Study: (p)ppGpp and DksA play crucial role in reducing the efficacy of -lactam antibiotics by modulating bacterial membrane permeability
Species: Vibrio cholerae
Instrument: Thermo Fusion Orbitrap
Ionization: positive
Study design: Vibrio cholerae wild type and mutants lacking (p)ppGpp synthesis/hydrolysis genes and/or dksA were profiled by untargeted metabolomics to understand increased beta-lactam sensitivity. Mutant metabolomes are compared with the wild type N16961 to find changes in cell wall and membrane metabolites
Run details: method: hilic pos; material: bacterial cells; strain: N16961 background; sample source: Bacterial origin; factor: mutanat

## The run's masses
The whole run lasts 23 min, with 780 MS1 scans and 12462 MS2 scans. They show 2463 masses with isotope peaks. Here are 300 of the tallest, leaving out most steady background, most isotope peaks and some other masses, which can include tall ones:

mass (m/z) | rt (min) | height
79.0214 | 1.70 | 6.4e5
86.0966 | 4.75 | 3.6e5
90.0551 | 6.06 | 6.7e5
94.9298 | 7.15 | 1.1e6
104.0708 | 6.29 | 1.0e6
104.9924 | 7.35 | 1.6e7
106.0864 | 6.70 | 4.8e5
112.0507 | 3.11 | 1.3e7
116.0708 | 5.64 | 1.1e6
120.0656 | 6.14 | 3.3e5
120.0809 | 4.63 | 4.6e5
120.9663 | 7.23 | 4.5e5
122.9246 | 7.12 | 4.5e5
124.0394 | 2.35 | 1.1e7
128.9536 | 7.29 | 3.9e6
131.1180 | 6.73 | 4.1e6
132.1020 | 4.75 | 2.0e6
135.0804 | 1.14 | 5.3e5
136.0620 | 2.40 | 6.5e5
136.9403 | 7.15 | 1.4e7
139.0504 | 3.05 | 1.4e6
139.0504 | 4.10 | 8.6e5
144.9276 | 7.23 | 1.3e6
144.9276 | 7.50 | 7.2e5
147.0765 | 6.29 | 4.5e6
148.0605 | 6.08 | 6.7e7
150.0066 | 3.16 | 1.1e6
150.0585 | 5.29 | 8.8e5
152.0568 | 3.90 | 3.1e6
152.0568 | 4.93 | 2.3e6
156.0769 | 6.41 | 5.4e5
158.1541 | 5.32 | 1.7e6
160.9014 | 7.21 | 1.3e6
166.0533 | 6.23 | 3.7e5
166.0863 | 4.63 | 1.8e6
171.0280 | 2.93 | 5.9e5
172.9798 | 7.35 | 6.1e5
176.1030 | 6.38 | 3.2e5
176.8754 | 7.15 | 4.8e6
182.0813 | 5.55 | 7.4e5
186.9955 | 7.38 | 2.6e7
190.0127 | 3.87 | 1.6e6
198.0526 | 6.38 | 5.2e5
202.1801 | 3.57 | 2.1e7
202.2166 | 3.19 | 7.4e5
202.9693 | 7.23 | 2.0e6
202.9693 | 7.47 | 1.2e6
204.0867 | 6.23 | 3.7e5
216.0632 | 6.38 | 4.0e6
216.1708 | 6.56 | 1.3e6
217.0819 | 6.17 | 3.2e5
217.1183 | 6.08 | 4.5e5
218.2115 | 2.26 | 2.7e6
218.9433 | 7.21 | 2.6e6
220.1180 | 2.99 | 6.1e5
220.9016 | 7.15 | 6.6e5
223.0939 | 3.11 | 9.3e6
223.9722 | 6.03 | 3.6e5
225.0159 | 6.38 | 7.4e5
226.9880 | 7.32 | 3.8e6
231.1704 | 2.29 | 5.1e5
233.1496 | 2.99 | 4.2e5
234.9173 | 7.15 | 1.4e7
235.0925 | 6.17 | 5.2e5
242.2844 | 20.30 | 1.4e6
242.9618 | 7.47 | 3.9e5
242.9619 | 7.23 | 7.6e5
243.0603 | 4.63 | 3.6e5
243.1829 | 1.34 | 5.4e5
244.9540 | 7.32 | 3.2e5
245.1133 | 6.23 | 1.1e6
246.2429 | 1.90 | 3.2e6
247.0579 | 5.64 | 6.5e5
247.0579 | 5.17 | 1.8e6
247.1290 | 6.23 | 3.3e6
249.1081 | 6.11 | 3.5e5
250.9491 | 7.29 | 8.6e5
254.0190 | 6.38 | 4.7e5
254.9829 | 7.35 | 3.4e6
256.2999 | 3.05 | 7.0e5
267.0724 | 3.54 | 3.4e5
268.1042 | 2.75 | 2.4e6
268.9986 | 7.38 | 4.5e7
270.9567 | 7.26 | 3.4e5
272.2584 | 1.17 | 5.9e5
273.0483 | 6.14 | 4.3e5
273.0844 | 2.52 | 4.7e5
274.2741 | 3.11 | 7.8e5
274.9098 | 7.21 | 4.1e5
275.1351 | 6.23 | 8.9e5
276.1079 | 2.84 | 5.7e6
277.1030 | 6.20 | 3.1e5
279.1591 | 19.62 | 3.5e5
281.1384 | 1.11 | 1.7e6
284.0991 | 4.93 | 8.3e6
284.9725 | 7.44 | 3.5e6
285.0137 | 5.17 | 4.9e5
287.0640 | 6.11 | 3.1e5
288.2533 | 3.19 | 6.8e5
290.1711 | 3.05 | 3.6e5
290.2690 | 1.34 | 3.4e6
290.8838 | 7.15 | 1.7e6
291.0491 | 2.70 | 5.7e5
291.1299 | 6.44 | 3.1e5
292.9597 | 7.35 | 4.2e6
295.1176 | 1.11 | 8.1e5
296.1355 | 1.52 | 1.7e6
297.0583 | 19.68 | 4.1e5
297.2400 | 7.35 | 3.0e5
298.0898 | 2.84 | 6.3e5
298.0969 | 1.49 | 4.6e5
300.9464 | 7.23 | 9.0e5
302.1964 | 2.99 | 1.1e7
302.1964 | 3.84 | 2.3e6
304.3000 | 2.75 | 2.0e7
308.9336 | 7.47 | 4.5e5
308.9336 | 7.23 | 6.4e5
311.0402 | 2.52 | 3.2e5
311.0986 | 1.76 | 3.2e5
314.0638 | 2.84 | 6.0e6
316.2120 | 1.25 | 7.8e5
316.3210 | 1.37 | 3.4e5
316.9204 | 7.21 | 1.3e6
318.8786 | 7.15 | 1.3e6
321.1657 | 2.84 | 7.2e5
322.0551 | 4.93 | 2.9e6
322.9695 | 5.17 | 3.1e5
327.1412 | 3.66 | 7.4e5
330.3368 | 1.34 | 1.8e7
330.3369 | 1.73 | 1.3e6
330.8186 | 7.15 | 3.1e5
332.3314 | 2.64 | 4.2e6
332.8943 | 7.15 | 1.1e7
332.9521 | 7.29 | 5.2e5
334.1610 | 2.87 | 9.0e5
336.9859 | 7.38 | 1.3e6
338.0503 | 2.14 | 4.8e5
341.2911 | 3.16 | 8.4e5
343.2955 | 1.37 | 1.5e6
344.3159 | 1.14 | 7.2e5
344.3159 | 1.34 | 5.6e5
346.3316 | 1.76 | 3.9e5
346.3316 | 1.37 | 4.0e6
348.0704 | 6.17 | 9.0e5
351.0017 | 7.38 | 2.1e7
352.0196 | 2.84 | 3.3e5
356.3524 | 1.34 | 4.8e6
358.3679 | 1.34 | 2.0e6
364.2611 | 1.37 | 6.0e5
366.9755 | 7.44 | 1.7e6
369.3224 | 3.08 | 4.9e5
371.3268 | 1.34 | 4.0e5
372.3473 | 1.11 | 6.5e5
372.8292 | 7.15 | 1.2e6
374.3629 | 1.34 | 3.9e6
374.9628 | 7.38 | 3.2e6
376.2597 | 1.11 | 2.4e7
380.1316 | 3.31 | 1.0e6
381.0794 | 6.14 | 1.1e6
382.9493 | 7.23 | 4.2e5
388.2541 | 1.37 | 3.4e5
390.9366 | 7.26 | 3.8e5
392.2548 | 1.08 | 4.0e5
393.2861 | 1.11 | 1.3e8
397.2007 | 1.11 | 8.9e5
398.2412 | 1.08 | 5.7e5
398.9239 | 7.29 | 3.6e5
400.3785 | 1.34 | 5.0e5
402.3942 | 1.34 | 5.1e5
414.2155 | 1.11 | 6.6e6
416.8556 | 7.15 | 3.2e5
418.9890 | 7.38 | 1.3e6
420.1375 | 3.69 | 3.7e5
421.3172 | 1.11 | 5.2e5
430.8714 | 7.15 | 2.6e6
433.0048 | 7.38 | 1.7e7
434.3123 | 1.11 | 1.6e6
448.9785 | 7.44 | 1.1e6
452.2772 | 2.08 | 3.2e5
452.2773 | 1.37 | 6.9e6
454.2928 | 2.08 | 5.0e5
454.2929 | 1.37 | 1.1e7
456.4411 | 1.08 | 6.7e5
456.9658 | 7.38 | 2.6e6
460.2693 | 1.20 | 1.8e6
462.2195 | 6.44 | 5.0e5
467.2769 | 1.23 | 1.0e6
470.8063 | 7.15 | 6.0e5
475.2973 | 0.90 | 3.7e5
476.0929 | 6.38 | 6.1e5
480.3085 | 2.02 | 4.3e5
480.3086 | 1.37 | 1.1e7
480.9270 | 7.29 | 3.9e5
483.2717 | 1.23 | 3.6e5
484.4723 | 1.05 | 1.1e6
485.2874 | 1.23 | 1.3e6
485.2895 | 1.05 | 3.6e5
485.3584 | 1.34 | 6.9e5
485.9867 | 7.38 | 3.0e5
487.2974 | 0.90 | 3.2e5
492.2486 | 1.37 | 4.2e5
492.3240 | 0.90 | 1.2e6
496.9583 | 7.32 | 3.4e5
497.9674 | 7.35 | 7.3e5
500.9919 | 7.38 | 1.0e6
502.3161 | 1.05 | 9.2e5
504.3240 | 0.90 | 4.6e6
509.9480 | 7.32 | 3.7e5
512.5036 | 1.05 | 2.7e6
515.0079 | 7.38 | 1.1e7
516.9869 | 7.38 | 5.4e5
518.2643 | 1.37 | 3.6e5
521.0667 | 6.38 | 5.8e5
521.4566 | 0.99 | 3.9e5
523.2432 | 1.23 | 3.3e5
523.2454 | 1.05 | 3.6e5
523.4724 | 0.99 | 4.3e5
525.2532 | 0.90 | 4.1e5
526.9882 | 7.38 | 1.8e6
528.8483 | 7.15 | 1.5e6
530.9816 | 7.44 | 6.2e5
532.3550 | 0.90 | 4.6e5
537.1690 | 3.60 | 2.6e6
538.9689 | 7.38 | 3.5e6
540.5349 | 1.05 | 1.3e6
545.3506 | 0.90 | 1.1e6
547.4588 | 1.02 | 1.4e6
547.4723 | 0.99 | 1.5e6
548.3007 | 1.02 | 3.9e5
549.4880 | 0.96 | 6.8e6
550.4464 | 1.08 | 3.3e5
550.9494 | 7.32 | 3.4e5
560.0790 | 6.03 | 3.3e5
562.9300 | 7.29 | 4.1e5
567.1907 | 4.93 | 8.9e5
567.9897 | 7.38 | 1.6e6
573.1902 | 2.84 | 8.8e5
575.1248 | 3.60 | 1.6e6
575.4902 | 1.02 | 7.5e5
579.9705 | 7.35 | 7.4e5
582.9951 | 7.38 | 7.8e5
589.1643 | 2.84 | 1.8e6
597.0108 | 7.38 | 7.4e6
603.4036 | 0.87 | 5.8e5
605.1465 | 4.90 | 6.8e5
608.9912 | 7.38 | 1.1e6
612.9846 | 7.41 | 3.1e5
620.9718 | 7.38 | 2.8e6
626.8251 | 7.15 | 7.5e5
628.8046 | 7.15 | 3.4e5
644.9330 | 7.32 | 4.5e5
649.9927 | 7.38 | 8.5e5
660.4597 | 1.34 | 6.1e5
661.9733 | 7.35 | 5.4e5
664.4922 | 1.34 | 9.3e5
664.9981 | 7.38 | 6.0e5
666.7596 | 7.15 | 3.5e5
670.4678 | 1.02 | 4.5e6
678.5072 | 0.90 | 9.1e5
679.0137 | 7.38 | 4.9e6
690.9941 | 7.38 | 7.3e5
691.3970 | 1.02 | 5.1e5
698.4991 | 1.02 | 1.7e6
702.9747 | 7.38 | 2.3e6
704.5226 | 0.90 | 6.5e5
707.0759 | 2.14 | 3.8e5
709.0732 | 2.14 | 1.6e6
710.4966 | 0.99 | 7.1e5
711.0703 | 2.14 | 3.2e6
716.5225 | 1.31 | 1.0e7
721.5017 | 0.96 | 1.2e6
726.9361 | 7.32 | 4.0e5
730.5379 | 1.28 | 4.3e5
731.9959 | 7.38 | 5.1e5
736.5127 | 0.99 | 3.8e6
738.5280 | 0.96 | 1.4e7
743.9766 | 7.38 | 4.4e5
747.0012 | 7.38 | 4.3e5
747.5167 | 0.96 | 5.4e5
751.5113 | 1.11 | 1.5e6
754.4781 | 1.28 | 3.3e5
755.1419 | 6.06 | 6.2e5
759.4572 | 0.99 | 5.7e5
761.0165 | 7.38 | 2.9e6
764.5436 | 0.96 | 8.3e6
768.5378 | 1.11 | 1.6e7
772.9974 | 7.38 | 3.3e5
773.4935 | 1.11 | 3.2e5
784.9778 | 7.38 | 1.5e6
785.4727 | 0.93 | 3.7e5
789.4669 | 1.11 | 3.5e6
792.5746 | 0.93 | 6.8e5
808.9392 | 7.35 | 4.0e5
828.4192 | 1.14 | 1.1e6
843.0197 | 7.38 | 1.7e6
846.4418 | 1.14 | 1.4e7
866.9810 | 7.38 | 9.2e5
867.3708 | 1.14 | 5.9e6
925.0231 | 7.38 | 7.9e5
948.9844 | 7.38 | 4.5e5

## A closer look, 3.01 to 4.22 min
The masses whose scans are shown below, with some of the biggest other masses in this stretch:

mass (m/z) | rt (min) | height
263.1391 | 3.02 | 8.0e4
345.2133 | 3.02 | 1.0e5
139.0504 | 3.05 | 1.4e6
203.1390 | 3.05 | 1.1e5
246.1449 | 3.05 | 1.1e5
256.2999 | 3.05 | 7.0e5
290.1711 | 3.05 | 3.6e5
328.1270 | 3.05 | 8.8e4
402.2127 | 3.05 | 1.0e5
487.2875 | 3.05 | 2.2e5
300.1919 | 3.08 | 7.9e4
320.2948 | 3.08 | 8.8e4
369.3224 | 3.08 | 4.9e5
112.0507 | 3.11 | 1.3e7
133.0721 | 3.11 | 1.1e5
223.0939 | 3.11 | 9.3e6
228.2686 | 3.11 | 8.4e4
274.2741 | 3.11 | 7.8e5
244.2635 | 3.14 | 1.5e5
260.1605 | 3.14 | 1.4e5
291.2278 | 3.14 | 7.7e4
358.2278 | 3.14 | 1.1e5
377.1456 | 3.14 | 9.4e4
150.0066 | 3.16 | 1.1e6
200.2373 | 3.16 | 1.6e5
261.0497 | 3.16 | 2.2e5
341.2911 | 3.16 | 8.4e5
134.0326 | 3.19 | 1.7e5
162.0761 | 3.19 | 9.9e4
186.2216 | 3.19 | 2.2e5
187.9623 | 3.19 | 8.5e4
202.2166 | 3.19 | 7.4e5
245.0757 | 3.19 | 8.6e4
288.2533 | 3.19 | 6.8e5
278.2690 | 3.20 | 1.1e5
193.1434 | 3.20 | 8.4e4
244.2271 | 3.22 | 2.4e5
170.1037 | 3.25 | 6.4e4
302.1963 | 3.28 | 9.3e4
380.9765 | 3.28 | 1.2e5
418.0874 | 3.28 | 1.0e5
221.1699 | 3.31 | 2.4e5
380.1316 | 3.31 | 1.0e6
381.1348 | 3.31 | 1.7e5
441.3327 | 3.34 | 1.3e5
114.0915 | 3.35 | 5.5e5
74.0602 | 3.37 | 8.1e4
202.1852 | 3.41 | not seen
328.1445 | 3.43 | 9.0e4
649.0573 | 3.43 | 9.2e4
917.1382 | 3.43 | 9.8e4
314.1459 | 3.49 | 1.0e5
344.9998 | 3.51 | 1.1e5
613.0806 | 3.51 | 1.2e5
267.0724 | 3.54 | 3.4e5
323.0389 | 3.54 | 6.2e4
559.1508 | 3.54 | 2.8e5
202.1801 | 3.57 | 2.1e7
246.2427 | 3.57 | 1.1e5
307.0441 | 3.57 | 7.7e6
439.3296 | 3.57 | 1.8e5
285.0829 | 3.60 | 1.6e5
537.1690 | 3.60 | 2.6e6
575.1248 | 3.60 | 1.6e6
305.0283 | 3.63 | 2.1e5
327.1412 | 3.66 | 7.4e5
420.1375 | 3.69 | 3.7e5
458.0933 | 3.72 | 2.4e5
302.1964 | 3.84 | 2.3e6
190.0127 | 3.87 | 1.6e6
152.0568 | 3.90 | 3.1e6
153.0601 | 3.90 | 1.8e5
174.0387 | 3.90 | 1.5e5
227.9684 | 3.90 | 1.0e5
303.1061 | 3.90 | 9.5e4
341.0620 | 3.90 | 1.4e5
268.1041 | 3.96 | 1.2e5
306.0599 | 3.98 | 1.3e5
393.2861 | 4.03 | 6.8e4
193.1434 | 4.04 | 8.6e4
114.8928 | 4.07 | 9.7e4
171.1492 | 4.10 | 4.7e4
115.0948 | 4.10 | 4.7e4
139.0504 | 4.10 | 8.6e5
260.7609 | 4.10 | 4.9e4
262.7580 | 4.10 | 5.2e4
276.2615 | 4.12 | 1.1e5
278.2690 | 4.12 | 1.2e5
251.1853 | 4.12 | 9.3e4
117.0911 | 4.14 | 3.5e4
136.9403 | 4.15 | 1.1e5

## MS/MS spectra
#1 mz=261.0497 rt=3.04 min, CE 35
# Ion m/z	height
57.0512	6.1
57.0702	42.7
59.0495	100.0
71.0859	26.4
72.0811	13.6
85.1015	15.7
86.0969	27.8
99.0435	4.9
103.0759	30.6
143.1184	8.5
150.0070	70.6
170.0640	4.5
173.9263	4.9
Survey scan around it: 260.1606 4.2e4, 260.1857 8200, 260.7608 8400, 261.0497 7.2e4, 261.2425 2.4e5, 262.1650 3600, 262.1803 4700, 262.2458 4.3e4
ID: The ion is C8H10KN6O2+. Another ion of the same compound would help confirm this.
Assigned peaks: 57.0702: C4H9+ | 59.0495: C3H7O+ | 150.0070: C4H5KN3O+ (C4H5N3O lost)

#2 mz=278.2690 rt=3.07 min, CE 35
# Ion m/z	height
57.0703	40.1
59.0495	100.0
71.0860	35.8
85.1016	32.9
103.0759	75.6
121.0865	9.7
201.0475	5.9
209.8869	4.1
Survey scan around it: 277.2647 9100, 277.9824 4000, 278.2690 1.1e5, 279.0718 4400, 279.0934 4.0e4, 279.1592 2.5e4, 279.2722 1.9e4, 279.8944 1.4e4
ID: Tentatively 1-[2-(2-methoxyethoxy)ethoxy]decane, CCCCCCCCCCOCCOCCOC or a related isomer (C15H32O3, [M+NH4]+). Class: Organooxygen compounds.
Assigned peaks: 57.0703: C4H9+ | 59.0495: C3H7O+ | 71.0860: C5H11+ | 85.1016: C6H13+ | 103.0759: C5H11O2+ | 121.0865: C5H13O3+ (C10H23N lost)

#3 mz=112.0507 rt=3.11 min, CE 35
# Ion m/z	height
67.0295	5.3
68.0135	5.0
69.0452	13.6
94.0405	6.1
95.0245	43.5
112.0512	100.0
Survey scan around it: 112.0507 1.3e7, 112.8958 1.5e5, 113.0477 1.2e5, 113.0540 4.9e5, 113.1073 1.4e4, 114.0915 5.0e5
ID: Cytosine, C4H5N3O, [M+H]+, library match (level 2). SMILES N=c1ccnc(O)[nH]1 Isomers are not excluded. Class: Organoheterocyclic compounds > Diazines.
Assigned peaks: 67.0295: C3H3N2+ (CH3NO lost) | 68.0135: C3H2NO+ (CH4N2 lost) | 69.0452: C3H5N2+ (HNCO lost) | 94.0405: C4H4N3+ (H2O lost) | 95.0245: C4H3N2O+ (NH3 lost) | 112.0512: C4H6N3O+ precursor

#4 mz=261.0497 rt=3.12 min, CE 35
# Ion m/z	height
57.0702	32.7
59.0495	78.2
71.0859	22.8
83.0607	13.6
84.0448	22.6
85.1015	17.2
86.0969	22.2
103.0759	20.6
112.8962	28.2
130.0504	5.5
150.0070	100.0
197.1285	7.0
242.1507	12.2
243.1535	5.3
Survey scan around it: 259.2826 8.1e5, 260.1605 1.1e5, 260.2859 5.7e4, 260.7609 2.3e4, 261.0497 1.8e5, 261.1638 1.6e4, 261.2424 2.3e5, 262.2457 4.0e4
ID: Comes out with scan 3, and together they fit one molecule, C4H5N3O, as [M+H]+ there and [2M+K]+ here. So this ion is probably C8H10KN6O2+.
Assigned peaks: 57.0702: C4H9+ | 59.0495: C3H7O+ | 83.0607: C4H7N2+ (C4H3KN4O2 lost) | 84.0448: C4H6NO+ (C4H4KN5O lost) | 150.0070: C4H5KN3O+ (C4H5N3O lost)

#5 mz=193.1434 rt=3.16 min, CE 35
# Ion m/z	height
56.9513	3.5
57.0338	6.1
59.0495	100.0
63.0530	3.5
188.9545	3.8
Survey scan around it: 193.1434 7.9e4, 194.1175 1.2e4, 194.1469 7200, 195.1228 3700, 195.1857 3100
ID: The ion is C9H21O4+.
Assigned peaks: 57.0338: C3H5O+ | 59.0495: C3H7O+ (C6H14O3 lost)

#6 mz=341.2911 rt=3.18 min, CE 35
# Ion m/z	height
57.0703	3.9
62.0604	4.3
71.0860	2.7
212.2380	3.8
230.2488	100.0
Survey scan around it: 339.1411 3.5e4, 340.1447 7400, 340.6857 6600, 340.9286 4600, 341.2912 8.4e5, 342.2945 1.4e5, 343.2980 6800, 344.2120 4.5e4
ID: Level 4: C18H36N4O2 | [M+H]+.
Assigned peaks: 62.0604: C2H8NO+ | 230.2488: C14H32NO+ (C4H5N3O lost)

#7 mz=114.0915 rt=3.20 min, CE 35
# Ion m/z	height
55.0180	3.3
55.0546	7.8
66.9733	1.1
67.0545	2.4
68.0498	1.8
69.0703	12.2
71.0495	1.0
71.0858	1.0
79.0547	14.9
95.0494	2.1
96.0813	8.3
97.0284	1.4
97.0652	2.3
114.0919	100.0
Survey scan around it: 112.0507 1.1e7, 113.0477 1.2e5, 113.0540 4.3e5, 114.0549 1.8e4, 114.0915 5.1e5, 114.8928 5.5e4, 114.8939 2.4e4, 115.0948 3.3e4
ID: The ion is C6H12NO+.
Assigned peaks: 55.0180: C3H3O+ (C3H9N lost) | 55.0546: C4H7+ (C2H5NO lost) | 67.0545: C5H7+ (CH5NO lost) | 68.0498: C4H6N+ (C2H6O lost) | 69.0703: C5H9+ (CH3NO lost) | 71.0495: C4H7O+ (C2H5N lost) | 71.0858: C5H11+ (HNCO lost) | 79.0547: C6H7+ (H2O + NH3 lost) | 96.0813: C6H10N+ (H2O lost) | 97.0652: C6H9O+ (NH3 lost) | 114.0919: C6H12NO+ precursor

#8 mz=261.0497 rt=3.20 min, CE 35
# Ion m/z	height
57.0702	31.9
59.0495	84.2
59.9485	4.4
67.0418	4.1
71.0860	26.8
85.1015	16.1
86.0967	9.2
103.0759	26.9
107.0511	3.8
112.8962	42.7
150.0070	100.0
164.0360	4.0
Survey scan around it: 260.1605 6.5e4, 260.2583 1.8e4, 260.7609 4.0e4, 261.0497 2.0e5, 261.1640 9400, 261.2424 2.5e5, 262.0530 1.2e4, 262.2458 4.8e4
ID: Comes out with scan 3, and together they fit one molecule, C4H5N3O, as [M+H]+ there and [2M+K]+ here. So this ion is probably C8H10KN6O2+.
Assigned peaks: 57.0702: C4H9+ | 59.0495: C3H7O+ | 150.0070: C4H5KN3O+ (C4H5N3O lost)

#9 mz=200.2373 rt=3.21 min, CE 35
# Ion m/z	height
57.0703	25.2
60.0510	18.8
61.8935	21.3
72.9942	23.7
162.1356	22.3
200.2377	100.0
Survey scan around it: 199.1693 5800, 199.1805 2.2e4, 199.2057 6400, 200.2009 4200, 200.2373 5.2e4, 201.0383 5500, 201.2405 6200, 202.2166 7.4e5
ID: The ion is C13H30N+.

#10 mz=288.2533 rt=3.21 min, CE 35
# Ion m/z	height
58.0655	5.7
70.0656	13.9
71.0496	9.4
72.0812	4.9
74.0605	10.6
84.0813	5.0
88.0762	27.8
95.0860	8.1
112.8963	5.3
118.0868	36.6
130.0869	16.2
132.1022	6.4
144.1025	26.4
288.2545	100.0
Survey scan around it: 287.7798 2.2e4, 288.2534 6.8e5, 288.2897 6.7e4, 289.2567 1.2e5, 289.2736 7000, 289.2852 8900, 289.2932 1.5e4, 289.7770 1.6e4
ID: Likely formula C16H33NO3 ([M+H]+, ion C16H34NO3+).
Assigned peaks: 58.0655: C3H8N+ | 70.0656: C4H8N+ | 71.0496: C4H7O+ | 72.0812: C4H10N+ | 74.0605: C3H8NO+ | 84.0813: C5H10N+ | 88.0762: C4H10NO+ | 95.0860: C7H11+ | 118.0868: C5H12NO2+ (C11H22O lost) | 130.0869: C6H12NO2+ (C10H22O lost) | 132.1022: C6H14NO2+ (C10H20O lost) | 144.1025: C7H14NO2+ (C9H20O lost) | 288.2545: C16H34NO3+ precursor

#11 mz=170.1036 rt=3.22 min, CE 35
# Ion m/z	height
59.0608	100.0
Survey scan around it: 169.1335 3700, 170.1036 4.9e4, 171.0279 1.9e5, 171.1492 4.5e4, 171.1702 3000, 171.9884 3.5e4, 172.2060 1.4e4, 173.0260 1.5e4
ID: Likely formula C6H11N5O ([M+H]+, ion C6H12N5O+).
Assigned peaks: 59.0608: C2H7N2+ (C4H5N3O lost)

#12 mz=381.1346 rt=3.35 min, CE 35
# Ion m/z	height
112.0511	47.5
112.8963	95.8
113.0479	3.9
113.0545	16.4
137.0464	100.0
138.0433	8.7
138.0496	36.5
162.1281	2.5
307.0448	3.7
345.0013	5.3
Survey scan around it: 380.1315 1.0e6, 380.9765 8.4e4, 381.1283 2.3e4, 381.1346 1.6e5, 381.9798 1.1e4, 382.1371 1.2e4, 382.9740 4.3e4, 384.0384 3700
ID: No formula scored well. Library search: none.

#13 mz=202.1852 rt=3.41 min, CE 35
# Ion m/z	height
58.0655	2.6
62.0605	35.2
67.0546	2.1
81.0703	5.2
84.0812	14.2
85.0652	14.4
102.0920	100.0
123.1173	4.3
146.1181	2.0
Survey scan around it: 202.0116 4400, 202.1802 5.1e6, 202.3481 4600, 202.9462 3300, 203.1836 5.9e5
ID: No formula scored well. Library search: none.

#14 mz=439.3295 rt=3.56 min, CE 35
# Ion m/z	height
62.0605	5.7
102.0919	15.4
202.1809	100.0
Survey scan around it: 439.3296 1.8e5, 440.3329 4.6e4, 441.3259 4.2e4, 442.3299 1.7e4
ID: No formula scored well. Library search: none.

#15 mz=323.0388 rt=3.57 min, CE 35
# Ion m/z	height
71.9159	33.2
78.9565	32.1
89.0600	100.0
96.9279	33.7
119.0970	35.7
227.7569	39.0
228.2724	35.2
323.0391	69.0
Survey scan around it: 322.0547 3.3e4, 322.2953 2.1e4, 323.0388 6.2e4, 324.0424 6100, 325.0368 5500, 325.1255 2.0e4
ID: The ion is C10H12KN4O6+. Another ion of the same compound would help confirm this. Much of the strong signal is not assigned to this ion.

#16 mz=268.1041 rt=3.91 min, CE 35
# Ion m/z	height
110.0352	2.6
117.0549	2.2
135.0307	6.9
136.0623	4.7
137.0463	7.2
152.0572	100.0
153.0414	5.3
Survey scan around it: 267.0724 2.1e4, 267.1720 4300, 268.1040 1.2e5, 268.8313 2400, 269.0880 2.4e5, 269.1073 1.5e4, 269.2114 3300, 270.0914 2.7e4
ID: Level 2: 2'-Deoxyguanosine | C10H13N5O4 | [M+H]+ | N=c1nc(O)c2ncn(C3CC(O)C(CO)O3)c2[nH]1 A positional isomer or stereoisomer could give the same spectrum.
Assigned peaks: 110.0352: C4H4N3O+ (C6H10N2O3 lost) | 117.0549: C5H9O3+ (piece *C1CC(O)C(CO)O1) | 135.0307: C5H3N4O+ (C5H11NO3 lost) | 152.0572: C5H6N5O+ (piece *n1cnc2c(O)nc(=N)[nH]c21) | 153.0414: C5H5N4O2+ (C5H9NO2 lost)

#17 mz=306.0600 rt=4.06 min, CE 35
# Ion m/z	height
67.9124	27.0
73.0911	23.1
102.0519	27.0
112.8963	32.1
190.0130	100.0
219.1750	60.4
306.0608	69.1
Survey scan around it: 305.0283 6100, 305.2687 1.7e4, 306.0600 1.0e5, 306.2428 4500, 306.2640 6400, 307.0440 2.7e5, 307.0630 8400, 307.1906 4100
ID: Comes out with scan 16, and together they fit one molecule, C10H13N5O4, as [M+H]+ there and [M+K]+ here. That would make the ion C10H13KN5O4+.

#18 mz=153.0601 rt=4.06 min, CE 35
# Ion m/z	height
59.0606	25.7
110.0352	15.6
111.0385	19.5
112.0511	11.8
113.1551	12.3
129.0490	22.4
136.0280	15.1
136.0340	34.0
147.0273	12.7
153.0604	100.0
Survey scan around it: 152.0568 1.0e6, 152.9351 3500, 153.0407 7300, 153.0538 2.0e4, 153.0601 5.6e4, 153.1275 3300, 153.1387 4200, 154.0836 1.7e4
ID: The ion is C5H6N5O+. What was isolated is the M+1 isotope of that ion.

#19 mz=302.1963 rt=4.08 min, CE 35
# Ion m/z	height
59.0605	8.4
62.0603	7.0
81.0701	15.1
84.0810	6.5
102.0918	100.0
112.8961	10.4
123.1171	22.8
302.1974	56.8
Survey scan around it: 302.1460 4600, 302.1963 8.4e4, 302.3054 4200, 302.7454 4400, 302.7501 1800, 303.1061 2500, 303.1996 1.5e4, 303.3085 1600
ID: Tentatively CC1(C)CC(OC(=O)CCC(=O)O)CC(C)(C)N1CCO (C15H27NO5, [M+H]+).
Assigned peaks: 62.0603: C2H8NO+ | 81.0701: C6H9+ | 84.0810: C5H10N+ | 102.0918: C5H12NO+ | 123.1171: C9H15+ (C6H13NO5 lost) | 302.1974: C15H28NO5+ precursor
Candidates for C15H27NO5 [M+H]+, with the chance of each: CC1(C)CC(OC(=O)CCC(=O)O)CC(C)(C)N1CCO 63% | CC1(C)CC(O)CC(C)(C)N1CCOC(=O)CCC(=O)O 5% | CCON1C(C)(C)CC(OC(=O)CCC(=O)O)CC1(C)C 4% | CC(O)N1C(C)(C)CC(OC(=O)CCC(=O)O)CC1(C)C 3% | something else 25%

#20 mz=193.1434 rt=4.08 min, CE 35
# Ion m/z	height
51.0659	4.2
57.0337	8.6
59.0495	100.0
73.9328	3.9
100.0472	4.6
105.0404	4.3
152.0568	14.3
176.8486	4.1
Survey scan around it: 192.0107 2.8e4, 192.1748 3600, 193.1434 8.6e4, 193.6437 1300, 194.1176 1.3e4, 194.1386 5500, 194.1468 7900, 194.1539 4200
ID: The ion is C9H21O4+. This scan alone may not settle the call.
Assigned peaks: 57.0337: C3H5O+ | 59.0495: C3H7O+ (C6H14O3 lost)
Candidates for C9H20O4 [M+H]+, with the chance of each: 2-[2-(2-hydroxypropoxy)propoxy]propan-1-ol, CC(O)COC(C)COC(C)CO 29% | CC(CO)OCCCOCCCO (in silico) 4% | something else 67%

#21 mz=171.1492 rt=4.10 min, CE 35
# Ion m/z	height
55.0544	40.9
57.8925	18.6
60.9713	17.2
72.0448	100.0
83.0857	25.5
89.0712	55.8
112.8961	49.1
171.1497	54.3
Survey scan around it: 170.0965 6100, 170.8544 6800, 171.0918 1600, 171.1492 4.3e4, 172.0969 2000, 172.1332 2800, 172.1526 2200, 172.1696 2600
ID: Tentatively 3-Cyclohexyl-1,1-dimethylurea, CN(C)C(=O)NC1CCCCC1 (C9H18N2O, [M+H]+).
Assigned peaks: 55.0544: C4H7+ (C5H12N2O lost) | 72.0448: C3H6NO+ (C6H13N lost) | 83.0857: C6H11+ (C3H8N2O lost) | 89.0712: C3H9N2O+ (C6H10 lost) | 171.1497: C9H19N2O+ precursor
Candidates for C9H18N2O [M+H]+, with the chance of each: 3-Cyclohexyl-1,1-dimethylurea, CN(C)C(=O)NC1CCCCC1 59% | N,N,4,4,6-pentamethyl-5,6-dihydro-1,3-oxazin-2-amine, CC1CC(C)(C)N=C(N(C)C)O1 5% | something else 36%

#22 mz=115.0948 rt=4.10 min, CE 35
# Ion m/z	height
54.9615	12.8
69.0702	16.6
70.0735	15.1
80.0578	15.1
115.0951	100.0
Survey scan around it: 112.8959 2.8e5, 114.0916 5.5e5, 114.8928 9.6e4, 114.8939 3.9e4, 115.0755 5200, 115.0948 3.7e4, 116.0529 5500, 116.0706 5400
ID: The ion is C6H12NO+. What was isolated is the M+1 isotope of that ion. The spectrum may be mixed.

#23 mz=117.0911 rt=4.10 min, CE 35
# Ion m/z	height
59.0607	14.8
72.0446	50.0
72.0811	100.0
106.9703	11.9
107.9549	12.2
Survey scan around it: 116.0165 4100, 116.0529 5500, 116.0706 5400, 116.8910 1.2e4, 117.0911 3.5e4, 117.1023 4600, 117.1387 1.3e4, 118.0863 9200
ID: Ion formula probably C6H13O2+. May be an in-source fragment. Much of the strong signal is not assigned to this ion.

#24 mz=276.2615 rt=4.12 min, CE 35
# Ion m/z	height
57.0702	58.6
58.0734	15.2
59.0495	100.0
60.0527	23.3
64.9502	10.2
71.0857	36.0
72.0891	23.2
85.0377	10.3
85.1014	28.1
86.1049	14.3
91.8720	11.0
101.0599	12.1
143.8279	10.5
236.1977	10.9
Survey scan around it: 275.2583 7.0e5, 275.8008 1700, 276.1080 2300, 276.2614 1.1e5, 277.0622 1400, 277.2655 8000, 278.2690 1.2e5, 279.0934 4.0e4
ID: Likely formula C16H34O3 ([M+H]+, ion C16H35O3+). What was isolated is the M+1 isotope of that ion.

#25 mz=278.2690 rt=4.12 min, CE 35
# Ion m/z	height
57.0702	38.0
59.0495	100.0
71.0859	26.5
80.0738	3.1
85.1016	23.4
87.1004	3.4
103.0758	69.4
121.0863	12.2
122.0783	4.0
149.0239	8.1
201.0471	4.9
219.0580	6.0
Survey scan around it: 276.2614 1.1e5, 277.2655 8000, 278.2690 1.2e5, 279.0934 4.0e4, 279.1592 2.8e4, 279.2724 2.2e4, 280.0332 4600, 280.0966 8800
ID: Tentatively 1-[2-(2-methoxyethoxy)ethoxy]decane, CCCCCCCCCCOCCOCCOC or a related isomer (C15H32O3, [M+NH4]+). Class: Organooxygen compounds.
Assigned peaks: 57.0702: C4H9+ | 59.0495: C3H7O+ | 71.0859: C5H11+ | 85.1016: C6H13+ | 103.0758: C5H11O2+ | 121.0863: C5H13O3+ (C10H23N lost)

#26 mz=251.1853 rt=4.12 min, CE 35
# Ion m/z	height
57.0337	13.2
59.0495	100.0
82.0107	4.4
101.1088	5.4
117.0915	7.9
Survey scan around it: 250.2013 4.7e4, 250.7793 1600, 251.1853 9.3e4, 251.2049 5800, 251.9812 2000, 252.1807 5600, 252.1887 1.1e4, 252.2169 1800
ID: Tentatively Tetrapropylene glycol, CC(O)COC(C)COC(C)COC(C)CO or a related isomer (C12H26O5, [M+H]+). Class: Organooxygen compounds.
Assigned peaks: 57.0337: C3H5O+ | 59.0495: C3H7O+ (C9H20O4 lost) | 117.0915: C6H13O2+ (C6H14O3 lost)
Candidates for C12H26O5 [M+H]+, with the chance of each: Tetrapropylene glycol, CC(O)COC(C)COC(C)COC(C)CO 38% | CC(O)COCC(C)OC(C)COCC(C)O 7% | 1-[2-[2-(2-hydroxypropoxy)propoxy]propoxy]propan-2-ol, CC(O)COCC(C)OCC(C)OCC(C)O 6% | 3-[3-[3-(3-hydroxypropoxy)propoxy]propoxy]propan-1-ol, OCCCOCCCOCCCOCCCO 4% | something else 45%

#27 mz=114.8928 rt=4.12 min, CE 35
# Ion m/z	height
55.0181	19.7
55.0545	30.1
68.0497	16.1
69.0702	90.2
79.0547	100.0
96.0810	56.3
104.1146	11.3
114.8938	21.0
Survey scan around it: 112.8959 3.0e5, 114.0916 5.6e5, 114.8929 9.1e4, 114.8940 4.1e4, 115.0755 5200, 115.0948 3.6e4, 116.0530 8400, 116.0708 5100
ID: No formula scored well. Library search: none. The spectrum may be mixed.

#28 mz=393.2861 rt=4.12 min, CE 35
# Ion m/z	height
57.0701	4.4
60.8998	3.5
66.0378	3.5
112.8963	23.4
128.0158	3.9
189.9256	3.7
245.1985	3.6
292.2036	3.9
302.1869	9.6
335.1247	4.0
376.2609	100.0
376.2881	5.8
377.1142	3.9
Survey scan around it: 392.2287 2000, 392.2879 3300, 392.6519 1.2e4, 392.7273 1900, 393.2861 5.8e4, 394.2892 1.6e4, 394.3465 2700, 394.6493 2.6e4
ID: Tentatively CC(C)(C)C(=O)Nc1cc(NC(=O)C(C)(C)C)cc(NC(=O)C(C)(C)C)c1 (C21H33N3O3, [M+NH4]+). Class: Benzene and substituted derivatives. This scan alone may not settle the call.
Assigned peaks: 57.0701: C4H9+ | 376.2609: C21H34N3O3+ (NH3 lost)
Candidates for C21H33N3O3 [M+NH4]+, with the chance of each: CC(C)(C)C(=O)Nc1cc(NC(=O)C(C)(C)C)cc(NC(=O)C(C)(C)C)c1 55% | something else 45%

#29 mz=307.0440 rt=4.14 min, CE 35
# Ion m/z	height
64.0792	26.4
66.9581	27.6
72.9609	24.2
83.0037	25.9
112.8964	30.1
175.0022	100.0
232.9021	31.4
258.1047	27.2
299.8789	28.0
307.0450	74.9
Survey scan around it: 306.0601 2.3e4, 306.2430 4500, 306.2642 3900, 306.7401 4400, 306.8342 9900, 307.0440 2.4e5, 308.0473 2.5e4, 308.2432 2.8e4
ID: The ion is C10H12KN4O5+. Another ion of the same compound would help confirm this.

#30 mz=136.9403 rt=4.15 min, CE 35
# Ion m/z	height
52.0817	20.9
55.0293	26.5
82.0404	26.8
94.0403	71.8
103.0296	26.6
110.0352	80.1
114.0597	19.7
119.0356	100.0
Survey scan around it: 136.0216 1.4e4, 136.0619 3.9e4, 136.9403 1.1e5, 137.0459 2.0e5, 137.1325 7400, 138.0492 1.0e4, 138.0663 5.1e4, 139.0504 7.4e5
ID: No formula scored well. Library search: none. The spectrum may be mixed.

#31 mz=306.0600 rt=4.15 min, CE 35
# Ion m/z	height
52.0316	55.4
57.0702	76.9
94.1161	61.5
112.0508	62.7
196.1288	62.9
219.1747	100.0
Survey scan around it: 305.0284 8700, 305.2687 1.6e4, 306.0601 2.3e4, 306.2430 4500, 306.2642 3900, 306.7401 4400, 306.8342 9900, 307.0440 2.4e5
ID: This mass peaks at the same time as that of scan 16, and together they fit one molecule, C10H13N5O4, as [M+H]+ there and [M+K]+ here. The ion is then C10H13KN5O4+.

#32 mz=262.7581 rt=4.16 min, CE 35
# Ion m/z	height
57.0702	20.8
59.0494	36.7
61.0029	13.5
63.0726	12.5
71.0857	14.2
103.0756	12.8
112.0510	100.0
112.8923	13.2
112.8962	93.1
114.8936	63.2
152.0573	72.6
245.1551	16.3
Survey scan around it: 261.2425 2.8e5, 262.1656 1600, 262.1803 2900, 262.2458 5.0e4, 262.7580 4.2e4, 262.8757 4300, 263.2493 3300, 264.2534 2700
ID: No formula scored well. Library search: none. The spectrum may be mixed.

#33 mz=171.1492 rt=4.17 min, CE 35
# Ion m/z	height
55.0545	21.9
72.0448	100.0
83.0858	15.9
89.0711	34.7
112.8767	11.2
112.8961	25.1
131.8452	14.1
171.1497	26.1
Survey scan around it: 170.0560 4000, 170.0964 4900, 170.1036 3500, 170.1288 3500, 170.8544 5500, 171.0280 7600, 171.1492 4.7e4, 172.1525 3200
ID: Tentatively 3-Cyclohexyl-1,1-dimethylurea, CN(C)C(=O)NC1CCCCC1 (C9H18N2O, [M+H]+).
Assigned peaks: 55.0545: C4H7+ (C5H12N2O lost) | 72.0448: C3H6NO+ (C6H13N lost) | 83.0858: C6H11+ (C3H8N2O lost) | 89.0711: C3H9N2O+ (C6H10 lost) | 171.1497: C9H19N2O+ precursor
Candidates for C9H18N2O [M+H]+, with the chance of each: 3-Cyclohexyl-1,1-dimethylurea, CN(C)C(=O)NC1CCCCC1 59% | N,N,4,4,6-pentamethyl-5,6-dihydro-1,3-oxazin-2-amine, CC1CC(C)(C)N=C(N(C)C)O1 5% | something else 36%

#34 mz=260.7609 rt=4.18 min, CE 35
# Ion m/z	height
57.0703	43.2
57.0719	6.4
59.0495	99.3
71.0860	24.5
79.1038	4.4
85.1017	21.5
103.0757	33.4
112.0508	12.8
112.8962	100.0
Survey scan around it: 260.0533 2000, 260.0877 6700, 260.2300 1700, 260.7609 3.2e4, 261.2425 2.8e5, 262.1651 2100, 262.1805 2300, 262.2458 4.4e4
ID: No formula scored well. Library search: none. The spectrum may be mixed.

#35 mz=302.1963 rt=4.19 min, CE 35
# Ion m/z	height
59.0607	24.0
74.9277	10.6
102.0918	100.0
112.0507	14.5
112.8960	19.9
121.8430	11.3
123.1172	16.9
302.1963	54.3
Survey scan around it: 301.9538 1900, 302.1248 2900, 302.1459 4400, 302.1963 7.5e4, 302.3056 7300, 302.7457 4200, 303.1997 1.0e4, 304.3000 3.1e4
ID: Ion formula probably C15H28NO5+. This scan alone may not settle the call.
Assigned peaks: 102.0918: C5H12NO+ | 123.1172: C9H15+ (C6H13NO5 lost) | 302.1963: C15H28NO5+ precursor
Candidates for C15H27NO5 [M+H]+, with the chance of each: CC1(C)CC(OC(=O)CCC(=O)O)CC(C)(C)N1CCO 14% | something else 86%

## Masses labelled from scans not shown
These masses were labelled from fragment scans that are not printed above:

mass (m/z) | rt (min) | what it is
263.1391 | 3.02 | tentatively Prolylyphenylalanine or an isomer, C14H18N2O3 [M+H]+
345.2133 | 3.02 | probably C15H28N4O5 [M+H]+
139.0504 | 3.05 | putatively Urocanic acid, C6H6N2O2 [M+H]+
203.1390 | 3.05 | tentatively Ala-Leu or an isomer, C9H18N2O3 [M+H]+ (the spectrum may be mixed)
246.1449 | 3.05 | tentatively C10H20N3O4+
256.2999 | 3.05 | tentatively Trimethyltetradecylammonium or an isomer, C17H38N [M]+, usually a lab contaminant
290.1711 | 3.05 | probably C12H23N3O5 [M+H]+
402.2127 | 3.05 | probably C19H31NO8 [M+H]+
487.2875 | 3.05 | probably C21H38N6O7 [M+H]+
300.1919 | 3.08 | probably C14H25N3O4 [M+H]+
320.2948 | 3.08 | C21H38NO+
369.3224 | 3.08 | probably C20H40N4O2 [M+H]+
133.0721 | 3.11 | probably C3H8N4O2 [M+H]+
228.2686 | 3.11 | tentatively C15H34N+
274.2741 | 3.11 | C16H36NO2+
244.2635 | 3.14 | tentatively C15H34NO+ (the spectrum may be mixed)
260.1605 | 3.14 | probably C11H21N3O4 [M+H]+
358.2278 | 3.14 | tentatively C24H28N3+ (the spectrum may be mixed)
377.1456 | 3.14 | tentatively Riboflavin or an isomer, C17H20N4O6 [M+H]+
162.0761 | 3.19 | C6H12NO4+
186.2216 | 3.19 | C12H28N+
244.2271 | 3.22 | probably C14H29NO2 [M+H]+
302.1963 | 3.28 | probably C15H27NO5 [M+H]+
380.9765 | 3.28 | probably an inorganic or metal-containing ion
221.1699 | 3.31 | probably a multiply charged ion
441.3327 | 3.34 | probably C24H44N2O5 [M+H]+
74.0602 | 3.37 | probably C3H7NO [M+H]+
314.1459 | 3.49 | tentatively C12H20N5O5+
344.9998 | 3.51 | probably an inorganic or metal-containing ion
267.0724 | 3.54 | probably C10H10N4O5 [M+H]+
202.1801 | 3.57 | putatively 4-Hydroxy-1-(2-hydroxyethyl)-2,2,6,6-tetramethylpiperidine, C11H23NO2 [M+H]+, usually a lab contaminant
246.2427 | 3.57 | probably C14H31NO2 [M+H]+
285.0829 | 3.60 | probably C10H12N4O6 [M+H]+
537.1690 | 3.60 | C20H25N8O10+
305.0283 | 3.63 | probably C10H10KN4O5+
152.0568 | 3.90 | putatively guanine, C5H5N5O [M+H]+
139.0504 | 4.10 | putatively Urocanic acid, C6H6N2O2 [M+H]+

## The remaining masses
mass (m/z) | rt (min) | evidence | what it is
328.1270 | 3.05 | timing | probably [M+K]+ of the molecule that gives 290.1711 (C12H23N3O5)
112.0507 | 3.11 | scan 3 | putatively Cytosine, C4H5N3O [M+H]+
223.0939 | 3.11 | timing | probably [2M+H]+ of the molecule that gives 112.0507 (putatively Cytosine)
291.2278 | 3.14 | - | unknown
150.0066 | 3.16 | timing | probably [M+K]+ of the molecule that gives 112.0507 (putatively Cytosine)
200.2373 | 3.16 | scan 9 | probably C13H30N+
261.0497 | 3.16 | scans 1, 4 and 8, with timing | probably [2M+K]+ of the molecule that gives 112.0507 (putatively Cytosine)
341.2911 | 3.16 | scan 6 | probably C18H36N4O2 [M+H]+
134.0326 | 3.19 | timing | probably [M+Na]+ of the molecule that gives 112.0507 (putatively Cytosine)
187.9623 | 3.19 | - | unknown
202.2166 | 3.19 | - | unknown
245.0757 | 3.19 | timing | probably [2M+Na]+ of the molecule that gives 112.0507 (putatively Cytosine)
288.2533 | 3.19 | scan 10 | probably C16H33NO3 [M+H]+
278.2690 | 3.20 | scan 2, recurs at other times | tentatively 1-[2-(2-methoxyethoxy)ethoxy]decane or an isomer, C15H32O3 [M+NH4]+, usually a lab contaminant (perhaps background, or a peak's tail)
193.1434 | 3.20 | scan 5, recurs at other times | C9H21O4+ (perhaps background, or a peak's tail)
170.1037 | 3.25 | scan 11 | probably C6H11N5O [M+H]+
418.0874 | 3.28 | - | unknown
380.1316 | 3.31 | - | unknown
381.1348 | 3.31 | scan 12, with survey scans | probably an isotope peak of 380.1316
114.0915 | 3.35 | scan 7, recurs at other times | C6H12NO+ (perhaps background, or a peak's tail)
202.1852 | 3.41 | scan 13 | unknown
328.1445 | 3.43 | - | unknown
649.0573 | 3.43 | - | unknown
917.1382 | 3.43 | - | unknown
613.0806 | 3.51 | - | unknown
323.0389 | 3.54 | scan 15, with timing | probably [M+K]+ of the molecule that gives 285.0829 (C10H12N4O6)
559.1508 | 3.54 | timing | probably [2M+Na]+ of the molecule that gives 307.0441 (C10H12N4O5)
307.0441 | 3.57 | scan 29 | probably C10H12KN4O5+, which with 559.1508 and 575.1248 fits [M+K]+ of C10H12N4O5
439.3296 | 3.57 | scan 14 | unknown
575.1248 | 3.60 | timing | probably [2M+K]+ of the molecule that gives 307.0441 (C10H12N4O5)
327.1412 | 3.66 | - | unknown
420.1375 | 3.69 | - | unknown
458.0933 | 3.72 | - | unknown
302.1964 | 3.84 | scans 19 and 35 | tentatively CC1(C)CC(OC(=O)CCC(=O)O)CC(C)(C)N1CCO, C15H27NO5 [M+H]+, usually a lab contaminant
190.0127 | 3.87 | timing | probably [M+K]+ of the molecule that gives 152.0568 (putatively guanine)
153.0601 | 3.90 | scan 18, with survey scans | probably an isotope peak of 152.0568
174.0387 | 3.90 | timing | probably [M+Na]+ of the molecule that gives 152.0568 (putatively guanine)
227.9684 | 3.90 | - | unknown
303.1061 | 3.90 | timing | probably [2M+H]+ of the molecule that gives 152.0568 (putatively guanine)
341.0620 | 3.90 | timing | probably [2M+K]+ of the molecule that gives 152.0568 (putatively guanine)
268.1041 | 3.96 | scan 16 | putatively 2'-Deoxyguanosine, C10H13N5O4 [M+H]+
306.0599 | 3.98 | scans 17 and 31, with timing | probably [M+K]+ of the molecule that gives 268.1041 (putatively 2'-Deoxyguanosine)
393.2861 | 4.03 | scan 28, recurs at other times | tentatively CC(C)(C)C(=O)Nc1cc(NC(=O)C(C)(C)C)cc(NC(=O)C(C)(C)C)c1, C21H33N3O3 [M+NH4]+, usually a lab contaminant (perhaps background, or a peak's tail)
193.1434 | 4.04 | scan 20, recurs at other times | probably C9H21O4+ (perhaps background, or a peak's tail)
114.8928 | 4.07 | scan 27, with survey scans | probably an isotope peak of 112.8959
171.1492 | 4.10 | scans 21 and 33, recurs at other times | tentatively 3-Cyclohexyl-1,1-dimethylurea, C9H18N2O [M+H]+ (perhaps background, or a peak's tail)
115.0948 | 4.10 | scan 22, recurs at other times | perhaps an isotope peak of C6H12NO+ (perhaps background, or a peak's tail)
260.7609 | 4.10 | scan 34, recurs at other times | unknown (perhaps background, or a peak's tail)
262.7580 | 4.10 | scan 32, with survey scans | probably an isotope peak of 260.7609
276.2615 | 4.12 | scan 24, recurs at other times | perhaps an isotope peak of C16H35O3+ (perhaps background, or a peak's tail)
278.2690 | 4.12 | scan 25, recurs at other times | tentatively 1-[2-(2-methoxyethoxy)ethoxy]decane or an isomer, C15H32O3 [M+NH4]+, usually a lab contaminant (perhaps background, or a peak's tail)
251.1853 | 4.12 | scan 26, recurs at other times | tentatively Tetrapropylene glycol or an isomer, C12H26O5 [M+H]+, usually a lab contaminant (perhaps background, or a peak's tail)
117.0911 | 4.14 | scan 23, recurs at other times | tentatively C6H13O2+ (the spectrum may be mixed) (perhaps background, or a peak's tail)
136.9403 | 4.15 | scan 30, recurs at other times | unknown (perhaps background, or a peak's tail)

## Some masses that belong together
- At 3.05 min, 2 masses probably come from one molecule, C12H23N3O5: 290.1711 [M+H]+ and 328.1270 [M+K]+.
- At 3.11 min, 6 masses probably come from one molecule, putatively Cytosine (C4H5N3O): 112.0507 [M+H]+, 134.0326 [M+Na]+, 150.0066 [M+K]+, 223.0939 [2M+H]+, 245.0757 [2M+Na]+ and 261.0497 [2M+K]+.
- At 3.57 min, 3 masses probably come from one molecule, C10H12N4O5: 307.0441 [M+K]+, 559.1508 [2M+Na]+ and 575.1248 [2M+K]+.
- At 3.60 min, 2 masses probably come from one molecule, C10H12N4O6: 285.0829 [M+H]+ and 323.0389 [M+K]+.
- At 3.90 min, 5 masses probably come from one molecule, putatively guanine (C5H5N5O): 152.0568 [M+H]+, 174.0387 [M+Na]+, 190.0127 [M+K]+, 303.1061 [2M+H]+ and 341.0620 [2M+K]+.
- At 3.96 min, 2 masses probably come from one molecule, putatively 2'-Deoxyguanosine (C10H13N5O4): 268.1041 [M+H]+ and 306.0599 [M+K]+.